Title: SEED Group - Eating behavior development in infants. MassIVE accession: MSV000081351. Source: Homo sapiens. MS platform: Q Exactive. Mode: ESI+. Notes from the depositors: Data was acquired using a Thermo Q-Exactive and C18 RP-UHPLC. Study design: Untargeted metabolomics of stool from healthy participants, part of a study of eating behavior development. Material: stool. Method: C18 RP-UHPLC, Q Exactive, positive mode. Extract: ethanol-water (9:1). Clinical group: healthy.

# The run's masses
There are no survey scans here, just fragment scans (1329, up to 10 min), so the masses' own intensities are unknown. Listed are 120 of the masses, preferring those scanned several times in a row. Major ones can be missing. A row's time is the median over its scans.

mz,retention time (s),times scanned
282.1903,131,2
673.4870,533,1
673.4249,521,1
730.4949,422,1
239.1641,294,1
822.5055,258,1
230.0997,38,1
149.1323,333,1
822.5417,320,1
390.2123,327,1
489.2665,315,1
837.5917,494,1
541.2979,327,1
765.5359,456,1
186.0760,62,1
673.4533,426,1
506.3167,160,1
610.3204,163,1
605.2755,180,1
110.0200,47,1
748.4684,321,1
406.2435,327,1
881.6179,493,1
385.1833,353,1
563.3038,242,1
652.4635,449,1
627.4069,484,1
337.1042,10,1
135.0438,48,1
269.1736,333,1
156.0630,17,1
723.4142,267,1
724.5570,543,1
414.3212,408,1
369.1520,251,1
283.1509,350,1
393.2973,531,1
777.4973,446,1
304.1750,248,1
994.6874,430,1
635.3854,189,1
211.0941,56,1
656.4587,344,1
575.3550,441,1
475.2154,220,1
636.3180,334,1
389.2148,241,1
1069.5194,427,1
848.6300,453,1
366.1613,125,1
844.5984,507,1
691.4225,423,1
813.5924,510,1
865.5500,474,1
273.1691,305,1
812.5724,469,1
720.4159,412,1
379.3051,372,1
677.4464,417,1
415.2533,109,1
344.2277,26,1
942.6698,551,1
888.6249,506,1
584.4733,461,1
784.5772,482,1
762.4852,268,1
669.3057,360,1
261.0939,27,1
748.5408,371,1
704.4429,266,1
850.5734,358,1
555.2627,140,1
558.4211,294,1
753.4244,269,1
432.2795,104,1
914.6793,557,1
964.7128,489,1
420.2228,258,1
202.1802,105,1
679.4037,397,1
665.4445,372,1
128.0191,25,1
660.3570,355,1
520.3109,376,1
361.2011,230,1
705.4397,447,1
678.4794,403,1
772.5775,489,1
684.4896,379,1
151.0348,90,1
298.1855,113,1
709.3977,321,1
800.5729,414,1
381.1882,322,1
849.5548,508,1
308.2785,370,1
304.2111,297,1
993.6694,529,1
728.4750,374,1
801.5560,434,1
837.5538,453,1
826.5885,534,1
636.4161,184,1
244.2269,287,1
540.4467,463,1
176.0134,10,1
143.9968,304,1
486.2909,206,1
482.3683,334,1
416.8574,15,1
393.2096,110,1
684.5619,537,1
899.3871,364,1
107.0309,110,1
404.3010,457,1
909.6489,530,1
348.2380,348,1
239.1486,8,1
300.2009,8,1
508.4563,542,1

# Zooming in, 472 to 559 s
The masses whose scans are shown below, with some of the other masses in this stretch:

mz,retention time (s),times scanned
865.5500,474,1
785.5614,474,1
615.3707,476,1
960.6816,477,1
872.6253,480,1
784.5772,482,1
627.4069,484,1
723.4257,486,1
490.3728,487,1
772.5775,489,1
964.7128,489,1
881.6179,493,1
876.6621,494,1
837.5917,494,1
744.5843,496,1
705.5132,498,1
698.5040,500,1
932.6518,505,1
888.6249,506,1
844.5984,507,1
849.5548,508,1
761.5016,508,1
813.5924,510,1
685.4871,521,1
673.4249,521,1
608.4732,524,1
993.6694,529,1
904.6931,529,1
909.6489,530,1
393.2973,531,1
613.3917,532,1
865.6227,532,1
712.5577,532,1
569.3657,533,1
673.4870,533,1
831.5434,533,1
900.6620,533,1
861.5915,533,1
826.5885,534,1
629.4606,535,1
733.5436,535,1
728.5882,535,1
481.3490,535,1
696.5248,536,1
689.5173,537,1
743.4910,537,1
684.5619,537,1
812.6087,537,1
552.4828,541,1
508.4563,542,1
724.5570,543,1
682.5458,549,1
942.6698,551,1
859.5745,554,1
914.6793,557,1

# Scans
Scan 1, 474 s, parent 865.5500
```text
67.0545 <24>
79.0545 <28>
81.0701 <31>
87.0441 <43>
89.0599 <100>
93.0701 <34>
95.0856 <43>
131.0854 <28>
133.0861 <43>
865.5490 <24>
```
C42H82NaO16+; most likely C42H82O16 as [M+Na]+. No structure assigned. Likely class: Carboxylic acids and derivatives. Another ion of the same compound would help confirm this.
Peak formulas, by exact mass:
  m/z 67.0545 C5H7+
  m/z 79.0545 C6H7+
  m/z 81.0701 C6H9+
  m/z 87.0441 C4H7O2+
  m/z 89.0599 C4H9O2+
  m/z 93.0701 C7H9+
  m/z 95.0856 C7H11+
  m/z 131.0854 C10H11+
  m/z 865.5490 C42H82NaO16+ precursor

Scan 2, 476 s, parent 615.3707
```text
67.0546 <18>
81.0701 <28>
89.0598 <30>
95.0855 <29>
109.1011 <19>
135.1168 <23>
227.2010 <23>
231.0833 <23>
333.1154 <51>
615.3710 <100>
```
Fragments with one fitting formula: 135.1168 C10H15+, 109.1011 C8H13+, 95.0855 C7H11+, 89.0598 C4H9O2+, 81.0701 C6H9+, 67.0546 C5H7+. Ranked ion formulas (unconfirmed): C30H56NaO11+ 0.15.

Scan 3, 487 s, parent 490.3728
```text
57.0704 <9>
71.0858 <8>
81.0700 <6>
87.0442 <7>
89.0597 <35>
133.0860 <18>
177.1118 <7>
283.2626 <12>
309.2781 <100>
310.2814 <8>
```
C26H52NO7+; most likely C26H48O7 as [M+NH4]+. No structure assigned.
Peak formulas, by exact mass:
  m/z 57.0704 C4H9+
  m/z 71.0858 C5H11+
  m/z 81.0700 C6H9+
  m/z 87.0442 C4H7O2+
  m/z 283.2626 C18H35O2+
  m/z 309.2781 C20H37O2+

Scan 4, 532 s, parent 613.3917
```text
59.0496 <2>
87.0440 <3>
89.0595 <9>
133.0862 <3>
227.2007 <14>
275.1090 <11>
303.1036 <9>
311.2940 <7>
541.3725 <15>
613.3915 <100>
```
C31H58NaO10+; most likely C31H58O10 as [M+Na]+. No structure assigned.
Peak formulas, by exact mass:
  m/z 59.0496 C3H7O+
  m/z 87.0440 C4H7O2+
  m/z 89.0595 C4H9O2+
  m/z 227.2007 C14H27O2+
  m/z 275.1090 C10H20NaO7+
  m/z 311.2940 C20H39O2+
  m/z 613.3915 C31H58NaO10+ precursor

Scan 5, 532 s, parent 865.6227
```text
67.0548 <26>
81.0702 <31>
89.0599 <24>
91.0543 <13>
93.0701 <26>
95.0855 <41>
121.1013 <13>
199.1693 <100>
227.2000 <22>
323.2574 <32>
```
C44H90NaO14+; most likely C44H90O14 as [M+Na]+. No structure assigned. Another ion of the same compound would help confirm this.
Peak formulas, by exact mass:
  m/z 67.0548 C5H7+
  m/z 81.0702 C6H9+
  m/z 89.0599 C4H9O2+
  m/z 91.0543 C7H7+
  m/z 93.0701 C7H9+
  m/z 95.0855 C7H11+
  m/z 121.1013 C9H13+
  m/z 199.1693 C12H23O2+
  m/z 227.2000 C14H27O2+
  m/z 323.2574 C20H35O3+

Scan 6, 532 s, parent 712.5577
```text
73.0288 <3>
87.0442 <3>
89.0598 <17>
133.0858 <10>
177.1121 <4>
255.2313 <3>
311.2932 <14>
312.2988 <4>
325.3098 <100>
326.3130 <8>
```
Ion formula probably C37H78NO11+.
Peak formulas, by exact mass:
  m/z 311.2932 C20H39O2+
  m/z 325.3098 C21H41O2+
Possible structures for C37H74O11 [M+NH4]+ (probability):
  CCCCCCCCCCCCCCCCCCC(=O)OCCOCCOCCOCCOCCOCCOCCOCCOCCO: 0.44
  none of these: 0.56

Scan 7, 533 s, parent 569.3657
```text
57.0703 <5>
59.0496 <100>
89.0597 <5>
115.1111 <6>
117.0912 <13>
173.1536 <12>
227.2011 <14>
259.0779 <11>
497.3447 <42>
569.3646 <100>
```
Fragments with one fitting formula: 173.1536 C10H21O2+, 117.0912 C6H13O2+, 59.0496 C3H7O+, 57.0703 C4H9+. Ranked ion formulas (unconfirmed): C29H54NaO9+ 0.11.

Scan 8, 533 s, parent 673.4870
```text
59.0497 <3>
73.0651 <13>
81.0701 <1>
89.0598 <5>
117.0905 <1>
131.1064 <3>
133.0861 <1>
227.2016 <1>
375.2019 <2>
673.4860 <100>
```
[M+Na]+ of C35H70O10; a weak lead is CCCCCCCCCCCCCCCCCC(=O)OCCOCCOCCOCCOCCOCCOCCOCCOC or something close to it. Another ion of the same compound would help confirm this.
Peak formulas, by exact mass:
  m/z 59.0497 C3H7O+
  m/z 73.0651 C4H9O+
  m/z 81.0701 C6H9+
  m/z 117.0905 C6H13O2+
  m/z 131.1064 C7H15O2+
  m/z 227.2016 C14H27O2+
  m/z 673.4860 C35H70NaO10+ precursor

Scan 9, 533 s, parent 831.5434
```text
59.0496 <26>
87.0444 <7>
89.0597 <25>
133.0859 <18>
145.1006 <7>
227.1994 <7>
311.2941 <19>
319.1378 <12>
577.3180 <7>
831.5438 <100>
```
Fragments with one fitting formula: 145.1006 C11H13+, 89.0597 C4H9O2+, 87.0444 C4H7O2+, 59.0496 C3H7O+.

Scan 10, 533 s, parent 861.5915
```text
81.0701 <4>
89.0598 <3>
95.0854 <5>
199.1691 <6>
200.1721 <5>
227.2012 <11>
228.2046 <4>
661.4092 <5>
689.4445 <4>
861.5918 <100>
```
C44H86NaO14+; most likely C44H86O14 as [M+Na]+. No structure assigned.
Peak formulas, by exact mass:
  m/z 81.0701 C6H9+
  m/z 89.0598 C4H9O2+
  m/z 95.0854 C7H11+
  m/z 199.1691 C12H23O2+
  m/z 227.2012 C14H27O2+
  m/z 689.4445 C34H66NaO12+
  m/z 861.5918 C44H86NaO14+ precursor
Possible structures for C44H86O14 [M+Na]+ (probability):
  CCCCCCCCCCCC(=O)OCCOCCOCCOCCOCCOCCOCCOCCOCCOCCOCCOC(=O)CCCCCCCCC: 0.38
  none of these: 0.62

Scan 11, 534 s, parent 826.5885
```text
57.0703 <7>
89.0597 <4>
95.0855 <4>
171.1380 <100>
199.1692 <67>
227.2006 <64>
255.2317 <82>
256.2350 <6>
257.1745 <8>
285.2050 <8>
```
Fragments with one fitting formula: 171.1380 C10H19O2+, 57.0703 C4H9+.

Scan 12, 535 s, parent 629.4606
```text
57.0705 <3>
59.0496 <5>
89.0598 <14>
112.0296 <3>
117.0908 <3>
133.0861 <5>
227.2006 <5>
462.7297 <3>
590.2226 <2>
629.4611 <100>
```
[M+Na]+ of C33H66O9; a weak lead is CCCCCCCCCCCCCCCCCC(=O)OCCOCCOCCOCCOCCOCCOCCOC or something close to it. Likely class: Fatty Acyls. Another ion of the same compound would help confirm this.
Peak formulas, by exact mass:
  m/z 57.0705 C4H9+
  m/z 59.0496 C3H7O+
  m/z 117.0908 C6H13O2+
  m/z 227.2006 C14H27O2+
  m/z 629.4611 C33H66NaO9+ precursor

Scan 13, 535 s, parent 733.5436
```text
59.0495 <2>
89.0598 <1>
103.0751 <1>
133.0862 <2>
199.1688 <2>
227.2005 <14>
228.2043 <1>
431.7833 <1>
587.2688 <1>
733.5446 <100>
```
[M+Na]+ of C38H78O11; a weak lead is CCCCCCCCCCCCCCCCCCOCCOCCOCCOCCOCCOCCOCCOCCOCCOCCO or something close to it. Likely class: Organooxygen compounds. Another ion of the same compound would help confirm this.
Peak formulas, by exact mass:
  m/z 59.0495 C3H7O+
  m/z 103.0751 C5H11O2+
  m/z 199.1688 C12H23O2+
  m/z 227.2005 C14H27O2+
  m/z 733.5446 C38H78NaO11+ precursor

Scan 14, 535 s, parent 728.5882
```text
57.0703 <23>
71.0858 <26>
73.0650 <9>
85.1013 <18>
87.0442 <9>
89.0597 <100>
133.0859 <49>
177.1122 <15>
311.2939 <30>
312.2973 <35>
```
Elutes with scan 13, and the two masses fit one molecule, C38H78O11, as [M+Na]+ there and [M+NH4]+ here. [M+NH4]+ of C38H78O11; a weak lead is CCCCCCCCCCCCCCCCCCOCCOCCOCCOCCOCCOCCOCCOCCOCCOCCO or something close to it. Likely class: Organooxygen compounds.
Peak formulas, by exact mass:
  m/z 57.0703 C4H9+
  m/z 71.0858 C5H11+
  m/z 73.0650 C4H9O+
  m/z 85.1013 C6H13+
  m/z 87.0442 C4H7O2+
  m/z 311.2939 C20H39O2+
Possible structures for C38H78O11 [M+NH4]+ (probability):
  CCCCCCCCCCCCCCCCCCOCCOCCOCCOCCOCCOCCOCCOCCOCCOCCO: 0.41
  CCCCCCCCCCCCCCCCCCOCCOCCOCCOCCOCCOCCOCCOCC(O)COC(C)CO: 0.05
  none of these: 0.54

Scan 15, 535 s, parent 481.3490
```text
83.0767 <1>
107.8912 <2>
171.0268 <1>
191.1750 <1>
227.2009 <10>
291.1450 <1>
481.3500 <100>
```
C26H50NaO6+; most likely C26H50O6 as [M+Na]+. No structure assigned. Likely class: Fatty Acyls. Another ion of the same compound would help confirm this.
Peak formulas, by exact mass:
  m/z 171.0268 C5H8NaO5+
  m/z 227.2009 C14H27O2+
  m/z 481.3500 C26H50NaO6+ precursor

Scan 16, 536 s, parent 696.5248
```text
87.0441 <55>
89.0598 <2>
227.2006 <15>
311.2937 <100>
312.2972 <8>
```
[M+NH4]+ of C36H70O11; a weak lead is CCCCCCCCCCCCCCCCCC(=O)OCCOCCOCCOCCOCCOCCOCCOCCOC(C)=O or something close to it. Likely class: Fatty Acyls.
Peak formulas, by exact mass:
  m/z 87.0441 C4H7O2+
  m/z 227.2006 C14H27O2+
  m/z 311.2937 C20H39O2+
Possible structures for C36H70O11 [M+NH4]+ (probability):
  CCCCCCCCCCCCCCCCCC(=O)OCCOCCOCCOCCOCCOCCOCCOCCOC(C)=O: 0.34
  CCCCCCCCCCCCCCCCCC(=O)OCCOCCOCCOCCOCCOCCOCCOCCC(=O)OC: 0.27
  none of these: 0.39

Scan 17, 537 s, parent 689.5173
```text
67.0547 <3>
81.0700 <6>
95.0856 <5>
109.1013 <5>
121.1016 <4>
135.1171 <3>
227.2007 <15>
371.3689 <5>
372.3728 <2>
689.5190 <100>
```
[M+Na]+ of C36H74O10; a weak lead is CCCCCCCCCCCCOCC(C)OCC(C)OCC(C)OCC(C)OCC(C)OCC(C)OCCOCCOCCO or something close to it. Likely class: Organooxygen compounds. Another ion of the same compound would help confirm this.
Peak formulas, by exact mass:
  m/z 67.0547 C5H7+
  m/z 81.0700 C6H9+
  m/z 95.0856 C7H11+
  m/z 109.1013 C8H13+
  m/z 121.1016 C9H13+
  m/z 135.1171 C10H15+
  m/z 227.2007 C14H27O2+
  m/z 371.3689 C27H47+
  m/z 689.5190 C36H74NaO10+ precursor

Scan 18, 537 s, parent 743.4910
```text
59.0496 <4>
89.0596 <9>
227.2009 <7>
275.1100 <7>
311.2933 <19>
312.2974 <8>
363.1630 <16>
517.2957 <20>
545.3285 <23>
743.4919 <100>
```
Fragments with one fitting formula: 89.0596 C4H9O2+, 59.0496 C3H7O+.

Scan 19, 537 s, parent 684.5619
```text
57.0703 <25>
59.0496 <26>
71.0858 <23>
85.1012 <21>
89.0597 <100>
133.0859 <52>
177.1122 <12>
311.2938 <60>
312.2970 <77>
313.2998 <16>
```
Comes out with scan 17, and together they fit one molecule, C36H74O10, as [M+Na]+ there and [M+NH4]+ here. So this ion is probably C36H78NO10+.
Peak formulas, by exact mass:
  m/z 57.0703 C4H9+
  m/z 59.0496 C3H7O+
  m/z 71.0858 C5H11+
  m/z 85.1012 C6H13+
  m/z 311.2938 C20H39O2+

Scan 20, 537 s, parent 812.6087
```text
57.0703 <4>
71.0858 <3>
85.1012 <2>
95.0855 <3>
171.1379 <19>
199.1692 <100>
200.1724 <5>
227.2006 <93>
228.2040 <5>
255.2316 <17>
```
Likely CCCCCCCCCCCC(=O)OCCOCCOCCOCCOCCOCCOCCOCCOCCOCCOC(=O)CCCCCCCCC or a close isomer (C42H82O13, [M+NH4]+). Likely class: Glycerolipids.
Peak formulas, by exact mass:
  m/z 171.1379 C10H19O2+
  m/z 199.1692 C12H23O2+
  m/z 227.2006 C14H27O2+
  m/z 255.2316 C16H31O2+

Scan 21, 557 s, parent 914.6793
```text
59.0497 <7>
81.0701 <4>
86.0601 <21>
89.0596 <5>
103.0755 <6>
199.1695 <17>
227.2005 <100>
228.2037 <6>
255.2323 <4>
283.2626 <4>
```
Fragments with one fitting formula: 103.0755 C5H11O2+, 86.0601 C4H8NO+, 59.0497 C3H7O+.

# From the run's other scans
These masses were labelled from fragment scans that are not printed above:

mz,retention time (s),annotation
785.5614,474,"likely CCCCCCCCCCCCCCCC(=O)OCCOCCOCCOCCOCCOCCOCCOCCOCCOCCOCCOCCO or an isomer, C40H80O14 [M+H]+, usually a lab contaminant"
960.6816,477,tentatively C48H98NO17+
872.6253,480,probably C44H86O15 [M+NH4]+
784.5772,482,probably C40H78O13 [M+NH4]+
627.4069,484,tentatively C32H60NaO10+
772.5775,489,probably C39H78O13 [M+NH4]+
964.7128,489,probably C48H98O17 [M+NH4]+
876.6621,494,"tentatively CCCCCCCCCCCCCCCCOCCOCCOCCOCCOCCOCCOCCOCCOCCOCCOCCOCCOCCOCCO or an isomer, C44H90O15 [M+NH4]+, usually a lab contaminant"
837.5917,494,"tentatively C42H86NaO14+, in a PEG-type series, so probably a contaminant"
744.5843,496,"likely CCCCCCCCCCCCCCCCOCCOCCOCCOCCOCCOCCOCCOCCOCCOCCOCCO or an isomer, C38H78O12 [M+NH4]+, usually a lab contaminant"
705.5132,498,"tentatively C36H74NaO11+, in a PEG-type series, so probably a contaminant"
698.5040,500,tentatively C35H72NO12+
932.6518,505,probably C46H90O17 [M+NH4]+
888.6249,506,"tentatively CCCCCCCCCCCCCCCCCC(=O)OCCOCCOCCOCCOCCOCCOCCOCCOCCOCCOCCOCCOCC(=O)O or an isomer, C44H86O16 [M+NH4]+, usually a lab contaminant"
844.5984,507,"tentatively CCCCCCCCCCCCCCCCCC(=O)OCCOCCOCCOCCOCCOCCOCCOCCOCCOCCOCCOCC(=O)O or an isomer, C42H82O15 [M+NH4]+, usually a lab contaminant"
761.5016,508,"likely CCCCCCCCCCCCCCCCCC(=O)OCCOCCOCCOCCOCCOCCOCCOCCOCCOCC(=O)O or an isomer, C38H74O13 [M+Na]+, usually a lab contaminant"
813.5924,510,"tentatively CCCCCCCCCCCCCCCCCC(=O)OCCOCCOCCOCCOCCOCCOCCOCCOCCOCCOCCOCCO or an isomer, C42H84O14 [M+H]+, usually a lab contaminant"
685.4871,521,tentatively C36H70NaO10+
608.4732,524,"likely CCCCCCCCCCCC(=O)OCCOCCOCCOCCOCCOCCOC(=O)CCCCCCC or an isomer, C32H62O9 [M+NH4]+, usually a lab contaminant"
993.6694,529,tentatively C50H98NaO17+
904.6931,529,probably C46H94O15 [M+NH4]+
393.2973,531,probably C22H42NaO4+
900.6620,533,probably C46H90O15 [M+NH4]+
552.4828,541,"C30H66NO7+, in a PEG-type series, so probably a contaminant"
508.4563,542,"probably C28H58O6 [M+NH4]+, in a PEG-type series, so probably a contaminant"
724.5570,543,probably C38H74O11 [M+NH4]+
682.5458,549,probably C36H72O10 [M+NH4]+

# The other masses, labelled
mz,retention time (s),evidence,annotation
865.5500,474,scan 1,probably C42H82O16 [M+Na]+
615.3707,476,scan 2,unknown
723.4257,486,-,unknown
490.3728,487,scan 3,probably C26H48O7 [M+NH4]+
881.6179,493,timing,"probably [M+Na]+ of the molecule that gives 876.6621 (C44H90O15), usually a lab contaminant"
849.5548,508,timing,"probably [M+Na]+ of the molecule that gives 844.5984 (C42H82O15), usually a lab contaminant"
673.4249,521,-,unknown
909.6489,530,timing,probably [M+Na]+ of the molecule that gives 904.6931 (C46H94O15)
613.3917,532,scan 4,probably C31H58O10 [M+Na]+
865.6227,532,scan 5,probably C44H90O14 [M+Na]+
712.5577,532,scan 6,tentatively C37H78NO11+
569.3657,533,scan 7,unknown
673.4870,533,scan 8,"tentatively CCCCCCCCCCCCCCCCCC(=O)OCCOCCOCCOCCOCCOCCOCCOCCOC or an isomer, C35H70O10 [M+Na]+, usually a lab contaminant"
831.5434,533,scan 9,unknown
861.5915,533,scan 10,probably C44H86O14 [M+Na]+
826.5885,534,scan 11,unknown
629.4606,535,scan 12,"tentatively CCCCCCCCCCCCCCCCCC(=O)OCCOCCOCCOCCOCCOCCOCCOC or an isomer, C33H66O9 [M+Na]+, usually a lab contaminant"
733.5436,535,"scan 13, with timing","probably [M+Na]+ of the molecule that gives 728.5882 (C38H78O11), usually a lab contaminant"
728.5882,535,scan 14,"tentatively CCCCCCCCCCCCCCCCCCOCCOCCOCCOCCOCCOCCOCCOCCOCCOCCO or an isomer, C38H78O11 [M+NH4]+, usually a lab contaminant"
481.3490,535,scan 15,probably C26H50O6 [M+Na]+
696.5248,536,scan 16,"tentatively CCCCCCCCCCCCCCCCCC(=O)OCCOCCOCCOCCOCCOCCOCCOCCOC(C)=O or an isomer, C36H70O11 [M+NH4]+, usually a lab contaminant"
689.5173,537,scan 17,"tentatively CCCCCCCCCCCCOCC(C)OCC(C)OCC(C)OCC(C)OCC(C)OCC(C)OCCOCCOCCO or an isomer, C36H74O10 [M+Na]+, usually a lab contaminant"
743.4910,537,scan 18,unknown
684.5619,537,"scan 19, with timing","probably [M+NH4]+ of the molecule that gives 689.5173 (C36H74O10), usually a lab contaminant"
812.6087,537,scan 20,"likely CCCCCCCCCCCC(=O)OCCOCCOCCOCCOCCOCCOCCOCCOCCOCCOC(=O)CCCCCCCCC or an isomer, C42H82O13 [M+NH4]+, usually a lab contaminant"
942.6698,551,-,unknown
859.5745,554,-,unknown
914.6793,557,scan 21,unknown

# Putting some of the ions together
- At 494 s, 2 masses probably come from one molecule, tentatively CCCCCCCCCCCCCCCCOCCOCCOCCOCCOCCOCCOCCOCCOCCOCCOCCOCCOCCOCCO or an isomer (C44H90O15), usually a lab contaminant: 876.6621 [M+NH4]+ and 881.6179 [M+Na]+.
- At 507 s, 2 masses probably come from one molecule, tentatively CCCCCCCCCCCCCCCCCC(=O)OCCOCCOCCOCCOCCOCCOCCOCCOCCOCCOCCOCC(=O)O or an isomer (C42H82O15), usually a lab contaminant: 844.5984 [M+NH4]+ and 849.5548 [M+Na]+.
- At 529 s, 2 masses probably come from one molecule, C46H94O15: 904.6931 [M+NH4]+ and 909.6489 [M+Na]+.
- At 535 s, 2 masses probably come from one molecule, tentatively CCCCCCCCCCCCCCCCCCOCCOCCOCCOCCOCCOCCOCCOCCOCCOCCO or an isomer (C38H78O11), usually a lab contaminant: 728.5882 [M+NH4]+ and 733.5436 [M+Na]+.
- At 537 s, 2 masses probably come from one molecule, tentatively CCCCCCCCCCCCOCC(C)OCC(C)OCC(C)OCC(C)OCC(C)OCC(C)OCCOCCOCCO or an isomer (C36H74O10), usually a lab contaminant: 689.5173 [M+Na]+ and 684.5619 [M+NH4]+.